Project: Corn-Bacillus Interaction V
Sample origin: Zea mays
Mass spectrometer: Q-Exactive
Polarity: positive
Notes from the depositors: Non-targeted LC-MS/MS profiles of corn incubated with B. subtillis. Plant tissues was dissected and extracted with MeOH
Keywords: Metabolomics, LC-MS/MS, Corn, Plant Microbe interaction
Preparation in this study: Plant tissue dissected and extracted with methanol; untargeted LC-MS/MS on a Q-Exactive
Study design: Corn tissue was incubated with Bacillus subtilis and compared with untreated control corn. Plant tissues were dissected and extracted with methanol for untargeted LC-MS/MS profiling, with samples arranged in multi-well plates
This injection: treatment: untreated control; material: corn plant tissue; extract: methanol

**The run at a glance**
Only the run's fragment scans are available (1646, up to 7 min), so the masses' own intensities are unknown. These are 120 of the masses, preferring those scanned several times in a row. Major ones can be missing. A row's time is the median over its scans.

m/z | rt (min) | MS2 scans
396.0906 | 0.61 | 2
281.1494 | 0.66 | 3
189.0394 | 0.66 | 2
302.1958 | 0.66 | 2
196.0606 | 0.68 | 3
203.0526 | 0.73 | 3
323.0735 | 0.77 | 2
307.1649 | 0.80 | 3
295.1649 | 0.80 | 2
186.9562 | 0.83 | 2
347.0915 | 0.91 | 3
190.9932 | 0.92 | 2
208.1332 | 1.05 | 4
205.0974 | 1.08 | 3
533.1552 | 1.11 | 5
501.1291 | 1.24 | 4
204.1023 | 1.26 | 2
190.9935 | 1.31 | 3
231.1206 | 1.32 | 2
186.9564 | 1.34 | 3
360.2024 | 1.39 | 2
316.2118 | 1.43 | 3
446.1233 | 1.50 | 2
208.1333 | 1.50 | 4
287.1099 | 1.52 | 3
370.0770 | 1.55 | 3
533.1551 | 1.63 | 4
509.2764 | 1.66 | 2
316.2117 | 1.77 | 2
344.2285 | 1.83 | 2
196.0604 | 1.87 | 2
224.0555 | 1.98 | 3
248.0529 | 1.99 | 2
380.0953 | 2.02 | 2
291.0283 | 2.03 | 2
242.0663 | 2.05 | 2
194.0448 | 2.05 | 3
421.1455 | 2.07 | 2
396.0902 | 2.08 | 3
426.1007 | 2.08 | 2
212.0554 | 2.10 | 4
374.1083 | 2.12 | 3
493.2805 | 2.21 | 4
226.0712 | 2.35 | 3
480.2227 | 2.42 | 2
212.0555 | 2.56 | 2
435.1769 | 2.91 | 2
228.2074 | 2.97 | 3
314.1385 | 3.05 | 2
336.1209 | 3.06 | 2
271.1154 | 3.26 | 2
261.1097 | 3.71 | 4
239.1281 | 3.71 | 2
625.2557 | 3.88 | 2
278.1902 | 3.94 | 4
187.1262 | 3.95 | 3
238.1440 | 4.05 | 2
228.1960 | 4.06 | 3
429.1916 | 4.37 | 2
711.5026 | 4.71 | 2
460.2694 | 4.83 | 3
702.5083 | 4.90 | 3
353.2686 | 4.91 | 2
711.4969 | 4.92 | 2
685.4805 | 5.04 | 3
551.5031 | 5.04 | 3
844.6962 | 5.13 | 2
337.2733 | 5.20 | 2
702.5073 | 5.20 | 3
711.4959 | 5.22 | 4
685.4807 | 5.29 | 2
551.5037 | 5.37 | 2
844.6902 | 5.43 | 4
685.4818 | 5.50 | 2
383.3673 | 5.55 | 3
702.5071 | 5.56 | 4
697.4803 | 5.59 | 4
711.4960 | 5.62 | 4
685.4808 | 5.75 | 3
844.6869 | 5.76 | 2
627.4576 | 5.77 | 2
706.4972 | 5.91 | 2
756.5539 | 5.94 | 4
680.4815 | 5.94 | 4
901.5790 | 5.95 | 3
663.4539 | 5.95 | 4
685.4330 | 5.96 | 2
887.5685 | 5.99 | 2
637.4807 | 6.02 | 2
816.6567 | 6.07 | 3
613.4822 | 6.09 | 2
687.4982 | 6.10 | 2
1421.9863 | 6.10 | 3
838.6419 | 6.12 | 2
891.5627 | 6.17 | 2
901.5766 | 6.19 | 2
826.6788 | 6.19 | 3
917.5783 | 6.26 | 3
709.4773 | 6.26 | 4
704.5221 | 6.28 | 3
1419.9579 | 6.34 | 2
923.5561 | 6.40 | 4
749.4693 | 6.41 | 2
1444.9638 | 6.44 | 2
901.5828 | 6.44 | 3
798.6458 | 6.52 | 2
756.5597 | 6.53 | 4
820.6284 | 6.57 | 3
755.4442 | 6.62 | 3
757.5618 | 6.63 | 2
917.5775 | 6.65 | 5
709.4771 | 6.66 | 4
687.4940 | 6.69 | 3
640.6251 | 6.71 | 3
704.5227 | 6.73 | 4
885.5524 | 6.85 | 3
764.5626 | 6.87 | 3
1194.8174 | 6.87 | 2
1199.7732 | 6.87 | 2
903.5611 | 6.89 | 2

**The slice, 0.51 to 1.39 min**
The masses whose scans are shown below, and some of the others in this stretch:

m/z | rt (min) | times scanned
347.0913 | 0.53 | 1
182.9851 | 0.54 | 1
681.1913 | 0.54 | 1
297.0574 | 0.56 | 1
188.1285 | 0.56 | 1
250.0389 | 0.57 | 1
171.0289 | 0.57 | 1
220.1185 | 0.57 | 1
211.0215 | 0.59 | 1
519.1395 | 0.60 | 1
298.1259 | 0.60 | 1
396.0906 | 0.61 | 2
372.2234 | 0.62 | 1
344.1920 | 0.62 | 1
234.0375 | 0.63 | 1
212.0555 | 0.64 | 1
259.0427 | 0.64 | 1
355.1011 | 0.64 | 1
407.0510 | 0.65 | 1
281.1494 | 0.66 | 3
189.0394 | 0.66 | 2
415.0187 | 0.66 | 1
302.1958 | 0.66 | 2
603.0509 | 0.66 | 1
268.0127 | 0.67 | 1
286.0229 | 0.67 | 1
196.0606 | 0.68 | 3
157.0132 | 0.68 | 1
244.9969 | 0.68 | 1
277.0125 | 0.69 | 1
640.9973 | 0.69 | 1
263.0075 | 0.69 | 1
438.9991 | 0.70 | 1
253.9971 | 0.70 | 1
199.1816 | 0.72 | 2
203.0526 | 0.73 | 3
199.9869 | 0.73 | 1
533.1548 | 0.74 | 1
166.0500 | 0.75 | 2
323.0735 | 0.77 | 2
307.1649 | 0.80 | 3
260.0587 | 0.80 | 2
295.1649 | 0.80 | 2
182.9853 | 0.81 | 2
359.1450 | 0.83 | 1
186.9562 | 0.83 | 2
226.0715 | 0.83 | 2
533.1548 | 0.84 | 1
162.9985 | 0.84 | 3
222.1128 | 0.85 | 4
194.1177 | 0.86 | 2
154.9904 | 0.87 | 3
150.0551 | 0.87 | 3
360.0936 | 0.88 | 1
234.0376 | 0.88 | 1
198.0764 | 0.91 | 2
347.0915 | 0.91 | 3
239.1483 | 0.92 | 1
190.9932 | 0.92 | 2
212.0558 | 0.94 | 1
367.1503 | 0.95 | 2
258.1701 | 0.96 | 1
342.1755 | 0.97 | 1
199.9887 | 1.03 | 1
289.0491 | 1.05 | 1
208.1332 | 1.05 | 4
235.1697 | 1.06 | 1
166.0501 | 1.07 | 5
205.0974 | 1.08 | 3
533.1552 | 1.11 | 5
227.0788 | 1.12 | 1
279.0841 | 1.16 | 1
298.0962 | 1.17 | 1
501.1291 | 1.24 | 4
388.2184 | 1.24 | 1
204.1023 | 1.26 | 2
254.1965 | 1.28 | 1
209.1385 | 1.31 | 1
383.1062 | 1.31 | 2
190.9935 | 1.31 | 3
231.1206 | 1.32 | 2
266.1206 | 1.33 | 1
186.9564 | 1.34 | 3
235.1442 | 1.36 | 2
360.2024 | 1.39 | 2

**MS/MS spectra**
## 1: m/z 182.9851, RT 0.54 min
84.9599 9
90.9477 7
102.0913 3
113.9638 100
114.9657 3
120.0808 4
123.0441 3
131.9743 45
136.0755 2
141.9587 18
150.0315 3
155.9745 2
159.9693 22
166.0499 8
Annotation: Reads as inorganic or metal-containing ion. Estimated probability 0.80.

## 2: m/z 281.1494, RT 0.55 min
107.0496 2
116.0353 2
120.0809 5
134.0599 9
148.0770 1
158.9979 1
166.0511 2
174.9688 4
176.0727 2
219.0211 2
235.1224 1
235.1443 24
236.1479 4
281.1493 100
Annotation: Best ion formula, uncertain: C14H21N2O4+. Estimated probability 0.88. Class: Carboxylic acids and derivatives. This scan alone may not settle the call.
Annotated peaks: 107.0496 C7H7O+; 120.0809 C8H10N+; 134.0599 C8H8NO+; 235.1443 C13H19N2O2+ (CH2O2 lost); 281.1493 C14H21N2O4+ precursor
Structure candidates for C14H20N2O4 [M+H]+, most likely first: CCC(C)C(N=Cc1c(CO)cnc(C)c1O)C(=O)O 0.14; not listed 0.86

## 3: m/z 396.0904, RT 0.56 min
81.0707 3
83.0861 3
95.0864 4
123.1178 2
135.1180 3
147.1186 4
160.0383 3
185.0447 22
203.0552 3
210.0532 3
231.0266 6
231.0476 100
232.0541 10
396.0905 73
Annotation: Best ion formula, uncertain: C15H19NNaO10+. Estimated probability 0.84.
Annotated peaks: 185.0447 C8H9O5+; 231.0266 C10H8NaO5+; 231.0476 C7H12NaO7+; 396.0905 C15H19NNaO10+ precursor
Structure candidates for C15H19NO10 [M+Na]+, most likely first: DIMBOA + O-Hex, COc1ccc2c(c1)OC(OC1OC(CO)C(O)C(O)C1O)C(=O)N2O 0.35; not listed 0.65

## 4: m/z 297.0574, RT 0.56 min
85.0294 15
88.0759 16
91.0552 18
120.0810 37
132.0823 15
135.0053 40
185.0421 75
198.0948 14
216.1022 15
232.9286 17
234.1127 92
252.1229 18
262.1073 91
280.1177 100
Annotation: Mass differences fit C6H10O5 to 135.0053. Small ions: 88.0759 C4H10NO+. No confident formula. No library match.

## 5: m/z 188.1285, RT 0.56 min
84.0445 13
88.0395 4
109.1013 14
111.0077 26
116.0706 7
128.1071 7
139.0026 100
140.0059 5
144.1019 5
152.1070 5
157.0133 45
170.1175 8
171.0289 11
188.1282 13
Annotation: Best ion formula, uncertain: C9H18NO3+. Much of the strong signal is not assigned to this ion.

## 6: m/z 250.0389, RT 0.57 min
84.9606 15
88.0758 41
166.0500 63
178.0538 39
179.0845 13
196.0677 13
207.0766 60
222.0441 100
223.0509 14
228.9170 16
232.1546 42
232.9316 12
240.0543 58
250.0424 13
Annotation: Probably not a sample metabolite as such: calcium adduct ion, CaC10H12NO4+. This scan alone may not settle the call. Estimated probability 0.74.

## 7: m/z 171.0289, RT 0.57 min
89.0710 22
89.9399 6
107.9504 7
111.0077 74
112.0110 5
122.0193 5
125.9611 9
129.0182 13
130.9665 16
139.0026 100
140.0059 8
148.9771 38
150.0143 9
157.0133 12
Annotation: C7H7O5+; most likely C7H6O5 as [M+H]+. No structure assigned. Estimated probability 0.83.
Annotated peaks: 111.0077 C5H3O3+ (C2H4O2 lost); 129.0182 C5H5O4+ (C2H2O lost); 157.0133 C6H5O5+ (CH2 lost)
Structure candidates for C7H6O5 [M+H]+, most likely first: methyl 2-(2,5-dioxofuran-3-yl)acetate, COC(=O)CC1=CC(=O)OC1=O 0.35; not listed 0.65

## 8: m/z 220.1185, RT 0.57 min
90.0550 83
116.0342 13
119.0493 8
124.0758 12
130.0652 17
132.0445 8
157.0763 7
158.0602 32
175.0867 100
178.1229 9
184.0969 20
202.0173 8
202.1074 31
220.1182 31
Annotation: C9H17NO5, seen as [M+H]+; assigned to pantothenic acid, CC(C)(CO)C(O)C(=O)NCCC(=O)O. Estimated probability 0.92.
Annotated peaks: 90.0550 C3H8NO2+; 116.0342 C4H6NO3+; 119.0493 C8H7O+; 124.0758 C7H10NO+; 130.0652 C9H8N+; 132.0445 C8H6NO+; 184.0969 C9H14NO3+ (2 H2O lost); 202.1074 C9H16NO4+ (H2O lost); 220.1182 C9H18NO5+ precursor
Structure candidates for C9H17NO5 [M+H]+, most likely first: pantothenic acid, CC(C)(CO)C(O)C(=O)NCCC(=O)O 0.92; not listed 0.08

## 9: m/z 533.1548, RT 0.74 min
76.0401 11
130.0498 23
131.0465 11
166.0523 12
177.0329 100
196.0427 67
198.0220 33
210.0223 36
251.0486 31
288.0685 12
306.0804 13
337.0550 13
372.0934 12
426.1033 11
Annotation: C20H29N4O11S+; most likely C20H28N4O11S as [M+H]+. No structure assigned. Estimated probability 0.80.
Annotated peaks: 76.0401 C2H6NO2+; 130.0498 C5H8NO3+; 196.0427 C9H10NO2S+; 198.0220 C8H8NO3S+; 210.0223 C9H8NO3S+; 372.0934 C15H18NO10+; 426.1033 C18H20NO11+

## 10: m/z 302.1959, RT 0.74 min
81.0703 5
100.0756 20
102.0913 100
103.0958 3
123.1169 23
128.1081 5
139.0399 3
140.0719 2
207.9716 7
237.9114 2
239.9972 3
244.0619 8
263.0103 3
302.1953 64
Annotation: Tentatively CC1(C)CC(OC(=O)CCC(=O)O)CC(C)(C)N1CCO (C15H27NO5, [M+H]+). Estimated probability 0.62.
Annotated peaks: 81.0703 C6H9+; 100.0756 C5H10NO+; 102.0913 C5H12NO+; 123.1169 C9H15+; 302.1953 C15H28NO5+ precursor
Structure candidates for C15H27NO5 [M+H]+, most likely first: CC1(C)CC(OC(=O)CCC(=O)O)CC(C)(C)N1CCO 0.62; CC1(C)CC(O)CC(C)(C)N1CCOC(=O)CCC(=O)O 0.05; CCON1C(C)(C)CC(OC(=O)CCC(=O)O)CC1(C)C 0.04; CC(O)N1C(C)(C)CC(OC(=O)CCC(=O)O)CC1(C)C 0.03; not listed 0.26

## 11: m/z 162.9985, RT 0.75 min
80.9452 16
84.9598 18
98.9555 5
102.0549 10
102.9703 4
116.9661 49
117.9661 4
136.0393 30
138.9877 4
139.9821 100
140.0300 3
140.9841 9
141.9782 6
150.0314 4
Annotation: Reads as inorganic or metal-containing ion. Estimated probability 0.80.

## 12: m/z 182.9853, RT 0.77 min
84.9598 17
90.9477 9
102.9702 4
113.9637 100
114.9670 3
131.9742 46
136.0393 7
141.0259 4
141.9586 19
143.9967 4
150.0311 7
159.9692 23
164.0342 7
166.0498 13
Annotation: Reads as inorganic or metal-containing ion. Estimated probability 0.80.

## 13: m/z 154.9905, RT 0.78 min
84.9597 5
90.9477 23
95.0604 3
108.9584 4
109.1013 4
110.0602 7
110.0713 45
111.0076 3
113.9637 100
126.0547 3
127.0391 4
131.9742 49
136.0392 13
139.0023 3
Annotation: Reads as inorganic or metal-containing ion. Estimated probability 0.80.

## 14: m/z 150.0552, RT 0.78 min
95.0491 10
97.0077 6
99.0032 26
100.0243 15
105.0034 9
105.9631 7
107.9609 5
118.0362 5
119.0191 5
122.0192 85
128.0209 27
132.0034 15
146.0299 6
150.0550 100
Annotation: Best ion formula, uncertain: C8H8NO2+. This scan alone may not settle the call.

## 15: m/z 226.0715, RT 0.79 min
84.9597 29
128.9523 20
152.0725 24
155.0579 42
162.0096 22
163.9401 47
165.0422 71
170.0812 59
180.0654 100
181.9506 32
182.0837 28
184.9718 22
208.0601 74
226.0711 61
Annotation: C10H12NO5+; most likely C10H11NO5 as [M+H]+. No structure assigned. Estimated probability 0.85.
Annotated peaks: 155.0579 C7H9NO3+•; 165.0422 C8H7NO3+•; 170.0812 C8H12NO3+ (C2O2 lost); 180.0654 C9H10NO3+ (CH2O2 lost); 208.0601 C10H10NO4+ (H2O lost); 226.0711 C10H12NO5+ precursor

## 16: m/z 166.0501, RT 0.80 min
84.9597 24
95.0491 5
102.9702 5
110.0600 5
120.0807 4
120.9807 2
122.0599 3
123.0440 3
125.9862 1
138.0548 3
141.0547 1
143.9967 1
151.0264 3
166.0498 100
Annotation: Probably not a sample metabolite as such: calcium adduct ion, CaC2H12N3O3+. Estimated probability 0.59.

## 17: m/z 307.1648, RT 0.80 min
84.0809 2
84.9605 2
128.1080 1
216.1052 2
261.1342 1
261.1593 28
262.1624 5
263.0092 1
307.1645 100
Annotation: Best ion formula, uncertain: C16H23N2O4+. This scan alone may not settle the call. Estimated probability 0.84.
Annotated peaks: 84.0809 C5H10N+; 261.1593 C15H21N2O2+ (CH2O2 lost); 307.1645 C16H23N2O4+ precursor

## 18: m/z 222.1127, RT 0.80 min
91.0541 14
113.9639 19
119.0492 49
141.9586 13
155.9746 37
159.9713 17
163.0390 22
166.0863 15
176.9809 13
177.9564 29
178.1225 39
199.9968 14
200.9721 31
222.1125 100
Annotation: Composition C12H16NO3+; not identified further.

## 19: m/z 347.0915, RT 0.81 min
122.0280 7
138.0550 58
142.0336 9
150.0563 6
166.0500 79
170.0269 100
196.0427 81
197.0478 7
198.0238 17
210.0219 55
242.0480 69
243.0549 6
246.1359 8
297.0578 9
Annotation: C13H19N2O7S+; most likely C13H18N2O7S as [M+H]+. No structure assigned. Estimated probability 0.85.
Annotated peaks: 122.0280 C3H8NO2S+; 138.0550 C7H8NO2+; 166.0500 C8H8NO3+; 170.0269 C7H8NO2S+; 196.0427 C9H10NO2S+; 198.0238 C11H6N2S+•; 210.0219 C9H8NO3S+; 242.0480 C10H12NO4S+

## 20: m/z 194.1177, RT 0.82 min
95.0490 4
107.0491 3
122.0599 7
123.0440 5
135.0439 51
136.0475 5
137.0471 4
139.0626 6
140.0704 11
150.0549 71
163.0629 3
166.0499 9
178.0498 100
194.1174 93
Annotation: Composition C11H16NO2+; not identified further. Estimated probability 0.98.
Annotated peaks: 122.0599 C7H8NO+ (C4H8O lost); 123.0440 C7H7O2+ (C4H9N lost); 135.0439 C8H7O2+ (C3H9N lost); 140.0704 C7H10NO2+ (C4H6 lost); 150.0549 C8H8NO2+ (C3H8 lost); 194.1174 C11H16NO2+ precursor

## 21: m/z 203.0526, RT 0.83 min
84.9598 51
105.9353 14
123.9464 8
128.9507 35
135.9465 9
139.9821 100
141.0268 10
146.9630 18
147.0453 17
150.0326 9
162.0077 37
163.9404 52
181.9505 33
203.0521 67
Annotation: Best ion formula, uncertain: C6H12NaO6+. The call may need more than this one scan. Much of the strong signal is not assigned to this ion.

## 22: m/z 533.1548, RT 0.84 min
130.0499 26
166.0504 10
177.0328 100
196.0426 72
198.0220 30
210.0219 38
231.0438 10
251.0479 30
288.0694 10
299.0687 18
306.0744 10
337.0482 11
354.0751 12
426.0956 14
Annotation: C20H29N4O11S+; most likely C20H28N4O11S as [M+H]+. No structure assigned. Estimated probability 0.81.
Annotated peaks: 130.0499 C5H8NO3+; 166.0504 C8H8NO3+; 196.0426 C9H10NO2S+; 198.0220 C8H8NO3S+; 210.0219 C9H8NO3S+; 288.0694 C15H14NO3S+; 299.0687 C12H15N2O5S+; 306.0744 C10H16N3O6S+; 337.0482 C14H13N2O6S+; 354.0751 C14H16N3O6S+; 426.0956 C17H20N3O8S+

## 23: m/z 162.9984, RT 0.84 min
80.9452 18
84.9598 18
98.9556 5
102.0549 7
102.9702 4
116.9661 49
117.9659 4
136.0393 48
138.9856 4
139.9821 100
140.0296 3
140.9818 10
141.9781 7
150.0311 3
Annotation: Reads as inorganic or metal-containing ion. Estimated probability 0.80.

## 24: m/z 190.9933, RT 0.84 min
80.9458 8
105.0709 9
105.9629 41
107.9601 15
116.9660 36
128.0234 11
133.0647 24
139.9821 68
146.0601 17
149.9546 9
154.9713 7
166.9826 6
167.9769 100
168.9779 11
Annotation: Reads as inorganic or metal-containing ion. Estimated probability 0.80.

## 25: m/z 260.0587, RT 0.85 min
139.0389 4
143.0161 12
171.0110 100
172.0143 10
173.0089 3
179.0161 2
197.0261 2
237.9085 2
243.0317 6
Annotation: Composition C10H14NO5S+; not identified further. Estimated probability 0.99.
Annotated peaks: 143.0161 C6H7O2S+; 171.0110 C7H7O3S+ (C3H7NO2 lost); 243.0317 C10H11O5S+ (NH3 lost)

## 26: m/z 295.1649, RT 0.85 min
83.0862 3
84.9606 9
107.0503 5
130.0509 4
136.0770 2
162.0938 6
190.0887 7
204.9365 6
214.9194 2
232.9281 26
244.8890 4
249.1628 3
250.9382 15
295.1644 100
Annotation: Best ion formula, uncertain: C15H23N2O4+. This scan alone may not settle the call.

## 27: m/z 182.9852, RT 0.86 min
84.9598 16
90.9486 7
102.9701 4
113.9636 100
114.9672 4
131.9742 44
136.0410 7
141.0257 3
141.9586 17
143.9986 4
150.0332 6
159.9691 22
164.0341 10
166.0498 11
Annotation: Reads as inorganic or metal-containing ion. Estimated probability 0.80.

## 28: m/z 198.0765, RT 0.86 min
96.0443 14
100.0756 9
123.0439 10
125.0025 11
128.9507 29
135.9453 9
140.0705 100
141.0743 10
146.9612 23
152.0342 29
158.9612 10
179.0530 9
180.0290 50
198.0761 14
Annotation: Best ion formula, uncertain: C9H12NO4+. This scan alone may not settle the call. Estimated probability 0.76.
Annotated peaks: 96.0443 C5H6NO+; 100.0756 C5H10NO+ (C4H2O3 lost); 123.0439 C7H7O2+ (C2H5NO2 lost); 140.0705 C7H10NO2+ (C2H2O2 lost); 152.0342 C7H6NO3+ (C2H6O lost); 198.0761 C9H12NO4+ precursor

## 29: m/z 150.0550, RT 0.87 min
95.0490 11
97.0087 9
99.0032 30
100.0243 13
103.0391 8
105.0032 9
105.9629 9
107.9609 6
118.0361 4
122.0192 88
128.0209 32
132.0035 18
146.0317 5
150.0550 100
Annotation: Composition C8H8NO2+; not identified further. Possibly formed in the source.

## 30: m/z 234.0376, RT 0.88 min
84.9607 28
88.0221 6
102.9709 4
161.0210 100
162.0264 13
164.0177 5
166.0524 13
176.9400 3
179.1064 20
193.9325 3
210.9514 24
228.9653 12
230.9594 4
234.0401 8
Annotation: Composition C9H9NNaO5+; not identified further. Another ion of the same compound would help confirm this. Much of the strong signal is not assigned to this ion.

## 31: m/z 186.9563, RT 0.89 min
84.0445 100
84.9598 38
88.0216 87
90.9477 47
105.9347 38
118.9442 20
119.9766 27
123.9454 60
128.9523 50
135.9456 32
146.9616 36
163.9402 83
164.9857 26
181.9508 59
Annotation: Reads as inorganic or metal-containing ion. Estimated probability 0.80.

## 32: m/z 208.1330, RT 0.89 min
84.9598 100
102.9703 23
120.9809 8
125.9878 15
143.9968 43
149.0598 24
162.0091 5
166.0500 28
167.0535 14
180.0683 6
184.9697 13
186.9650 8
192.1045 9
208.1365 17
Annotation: Best ion formula, uncertain: C12H18NO2+. Much of the strong signal is not assigned to this ion.

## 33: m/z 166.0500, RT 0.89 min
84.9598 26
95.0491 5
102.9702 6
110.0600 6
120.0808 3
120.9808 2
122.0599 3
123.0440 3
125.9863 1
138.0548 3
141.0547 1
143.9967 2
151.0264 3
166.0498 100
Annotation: Composition C8H8NO3+; not identified further. Possibly formed in the source.

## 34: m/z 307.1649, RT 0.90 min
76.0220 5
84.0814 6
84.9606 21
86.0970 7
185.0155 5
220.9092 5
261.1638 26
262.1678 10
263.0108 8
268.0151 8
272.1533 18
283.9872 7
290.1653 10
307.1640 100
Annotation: Best ion formula, uncertain: C16H23N2O4+. This scan alone may not settle the call.

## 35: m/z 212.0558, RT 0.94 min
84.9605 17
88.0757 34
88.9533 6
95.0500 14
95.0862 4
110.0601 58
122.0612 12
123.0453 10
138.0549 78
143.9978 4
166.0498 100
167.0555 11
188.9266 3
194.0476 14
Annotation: [M+H]+ of C9H9NO5, probably DIMBOA, COc1ccc2c(c1)OC(O)C(=O)N2O. Estimated probability 0.76. Class: Benzoxazines.
Annotated peaks: 95.0500 C6H7O+; 110.0601 C6H8NO+; 138.0549 C7H8NO2+ (C2H2O3 lost); 166.0498 C8H8NO3+ (CH2O2 lost)
Structure candidates for C9H9NO5 [M+H]+, most likely first: DIMBOA, COc1ccc2c(c1)OC(O)C(=O)N2O 0.76; not listed 0.24

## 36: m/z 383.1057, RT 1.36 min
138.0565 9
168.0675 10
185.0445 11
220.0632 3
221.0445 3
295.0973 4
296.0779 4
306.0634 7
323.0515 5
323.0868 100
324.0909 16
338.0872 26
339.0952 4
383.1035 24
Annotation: Best ion formula, uncertain: C13H24N2O7PS+. Another ion of the same compound would help confirm this. Much of the strong signal is not assigned to this ion.

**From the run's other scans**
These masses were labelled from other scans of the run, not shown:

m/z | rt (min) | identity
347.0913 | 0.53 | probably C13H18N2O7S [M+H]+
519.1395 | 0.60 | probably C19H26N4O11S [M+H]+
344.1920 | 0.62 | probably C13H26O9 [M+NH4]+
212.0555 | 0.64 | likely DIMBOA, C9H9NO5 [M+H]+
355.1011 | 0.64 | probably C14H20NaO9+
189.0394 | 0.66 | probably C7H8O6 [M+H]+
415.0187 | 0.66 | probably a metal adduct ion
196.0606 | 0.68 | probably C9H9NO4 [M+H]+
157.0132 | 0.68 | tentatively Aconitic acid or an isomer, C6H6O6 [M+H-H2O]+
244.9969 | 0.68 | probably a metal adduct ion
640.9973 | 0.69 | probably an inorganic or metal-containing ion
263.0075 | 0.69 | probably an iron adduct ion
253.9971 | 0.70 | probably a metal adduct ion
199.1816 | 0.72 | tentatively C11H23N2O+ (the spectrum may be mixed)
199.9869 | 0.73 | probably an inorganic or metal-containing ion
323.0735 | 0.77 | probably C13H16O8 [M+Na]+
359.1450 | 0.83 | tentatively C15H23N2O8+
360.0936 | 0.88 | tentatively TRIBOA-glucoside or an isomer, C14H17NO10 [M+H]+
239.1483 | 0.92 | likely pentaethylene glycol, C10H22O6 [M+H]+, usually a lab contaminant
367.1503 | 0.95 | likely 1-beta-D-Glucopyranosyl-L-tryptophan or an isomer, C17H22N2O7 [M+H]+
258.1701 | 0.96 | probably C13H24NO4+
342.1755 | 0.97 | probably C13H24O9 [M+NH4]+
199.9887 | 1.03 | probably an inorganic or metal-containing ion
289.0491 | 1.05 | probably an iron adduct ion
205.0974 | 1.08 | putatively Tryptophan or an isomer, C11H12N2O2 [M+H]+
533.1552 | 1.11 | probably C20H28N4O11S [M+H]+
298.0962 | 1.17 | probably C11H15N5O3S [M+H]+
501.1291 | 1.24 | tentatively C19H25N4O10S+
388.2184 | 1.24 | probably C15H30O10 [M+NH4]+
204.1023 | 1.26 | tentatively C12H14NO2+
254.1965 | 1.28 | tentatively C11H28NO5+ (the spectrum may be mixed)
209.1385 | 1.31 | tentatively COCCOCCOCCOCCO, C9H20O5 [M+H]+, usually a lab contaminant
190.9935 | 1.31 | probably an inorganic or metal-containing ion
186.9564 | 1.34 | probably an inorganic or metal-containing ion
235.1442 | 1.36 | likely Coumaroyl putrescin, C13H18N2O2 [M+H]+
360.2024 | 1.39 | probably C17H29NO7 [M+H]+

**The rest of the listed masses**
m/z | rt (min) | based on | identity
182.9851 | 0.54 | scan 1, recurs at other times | probably an inorganic or metal-containing ion (perhaps background, or a peak's tail)
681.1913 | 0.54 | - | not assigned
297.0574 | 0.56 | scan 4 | not assigned
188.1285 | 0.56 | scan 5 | tentatively C9H18NO3+ (the spectrum may be mixed)
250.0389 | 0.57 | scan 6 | probably a calcium adduct ion
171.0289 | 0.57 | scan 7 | probably C7H6O5 [M+H]+
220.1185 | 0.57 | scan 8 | pantothenic acid, C9H17NO5 [M+H]+
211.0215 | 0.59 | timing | probably [M+Na]+ of the molecule that gives 189.0394 (C7H8O6)
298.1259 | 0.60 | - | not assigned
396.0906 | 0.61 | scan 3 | tentatively C15H19NNaO10+
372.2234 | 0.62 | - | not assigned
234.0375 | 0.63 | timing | probably [M+Na]+ of the molecule that gives 212.0555 (likely DIMBOA)
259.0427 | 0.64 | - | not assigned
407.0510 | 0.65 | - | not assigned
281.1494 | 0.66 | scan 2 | tentatively C14H21N2O4+
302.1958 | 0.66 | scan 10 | tentatively CC1(C)CC(OC(=O)CCC(=O)O)CC(C)(C)N1CCO, C15H27NO5 [M+H]+, usually a lab contaminant
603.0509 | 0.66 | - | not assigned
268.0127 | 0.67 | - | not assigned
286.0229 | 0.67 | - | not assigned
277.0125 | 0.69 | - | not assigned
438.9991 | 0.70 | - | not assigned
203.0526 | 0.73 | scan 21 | tentatively C6H12NaO6+ (the spectrum may be mixed)
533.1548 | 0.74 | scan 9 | probably C20H28N4O11S [M+H]+
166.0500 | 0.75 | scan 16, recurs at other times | probably a calcium adduct ion (perhaps background, or a peak's tail)
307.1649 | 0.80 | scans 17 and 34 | tentatively C16H23N2O4+
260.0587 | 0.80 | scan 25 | C10H14NO5S+
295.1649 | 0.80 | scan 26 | tentatively C15H23N2O4+
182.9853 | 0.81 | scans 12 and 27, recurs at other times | probably an inorganic or metal-containing ion (perhaps background, or a peak's tail)
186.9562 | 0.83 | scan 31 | probably an inorganic or metal-containing ion
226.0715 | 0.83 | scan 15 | probably C10H11NO5 [M+H]+
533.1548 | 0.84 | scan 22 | probably C20H28N4O11S [M+H]+
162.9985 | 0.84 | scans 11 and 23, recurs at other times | probably an inorganic or metal-containing ion (perhaps background, or a peak's tail)
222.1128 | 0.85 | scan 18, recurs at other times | probably C12H16NO3+ (perhaps background, or a peak's tail)
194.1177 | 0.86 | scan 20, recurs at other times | C11H16NO2+ (perhaps background, or a peak's tail)
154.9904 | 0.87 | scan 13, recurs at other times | probably an inorganic or metal-containing ion (perhaps background, or a peak's tail)
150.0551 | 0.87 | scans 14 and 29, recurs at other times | tentatively C8H8NO2+ (perhaps background, or a peak's tail)
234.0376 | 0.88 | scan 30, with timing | probably [M+Na]+ of the molecule that gives 212.0558 (likely DIMBOA)
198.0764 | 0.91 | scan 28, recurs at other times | tentatively C9H12NO4+ (perhaps background, or a peak's tail)
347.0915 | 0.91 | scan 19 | probably C13H18N2O7S [M+H]+
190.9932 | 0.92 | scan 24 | probably an inorganic or metal-containing ion
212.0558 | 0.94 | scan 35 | likely DIMBOA, C9H9NO5 [M+H]+
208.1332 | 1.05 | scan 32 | tentatively C12H18NO2+ (the spectrum may be mixed)
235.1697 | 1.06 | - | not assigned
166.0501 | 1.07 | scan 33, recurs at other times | probably C8H8NO3+ (perhaps background, or a peak's tail)
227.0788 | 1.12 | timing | probably [M+Na]+ of the molecule that gives 205.0974 (putatively Tryptophan or an isomer)
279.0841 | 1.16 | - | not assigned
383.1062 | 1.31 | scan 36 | tentatively C13H24N2O7PS+ (the spectrum may be mixed)
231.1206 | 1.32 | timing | probably [M+Na]+ of the molecule that gives 209.1385 (tentatively COCCOCCOCCOCCO), usually a lab contaminant
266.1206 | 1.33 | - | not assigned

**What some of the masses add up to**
- At 0.64 min, 2 masses probably come from one molecule, likely DIMBOA (C9H9NO5): 212.0555 [M+H]+ and 234.0375 [M+Na]+.
- At 0.66 min, 2 masses probably come from one molecule, C7H8O6: 189.0394 [M+H]+ and 211.0215 [M+Na]+.
- At 0.94 min, 2 masses probably come from one molecule, likely DIMBOA (C9H9NO5): 212.0558 [M+H]+ and 234.0376 [M+Na]+.
- At 1.08 min, 2 masses probably come from one molecule, putatively Tryptophan or an isomer (C11H12N2O2): 205.0974 [M+H]+ and 227.0788 [M+Na]+.
- At 1.31 min, 2 masses probably come from one molecule, tentatively COCCOCCOCCOCCO (C9H20O5), usually a lab contaminant: 209.1385 [M+H]+ and 231.1206 [M+Na]+.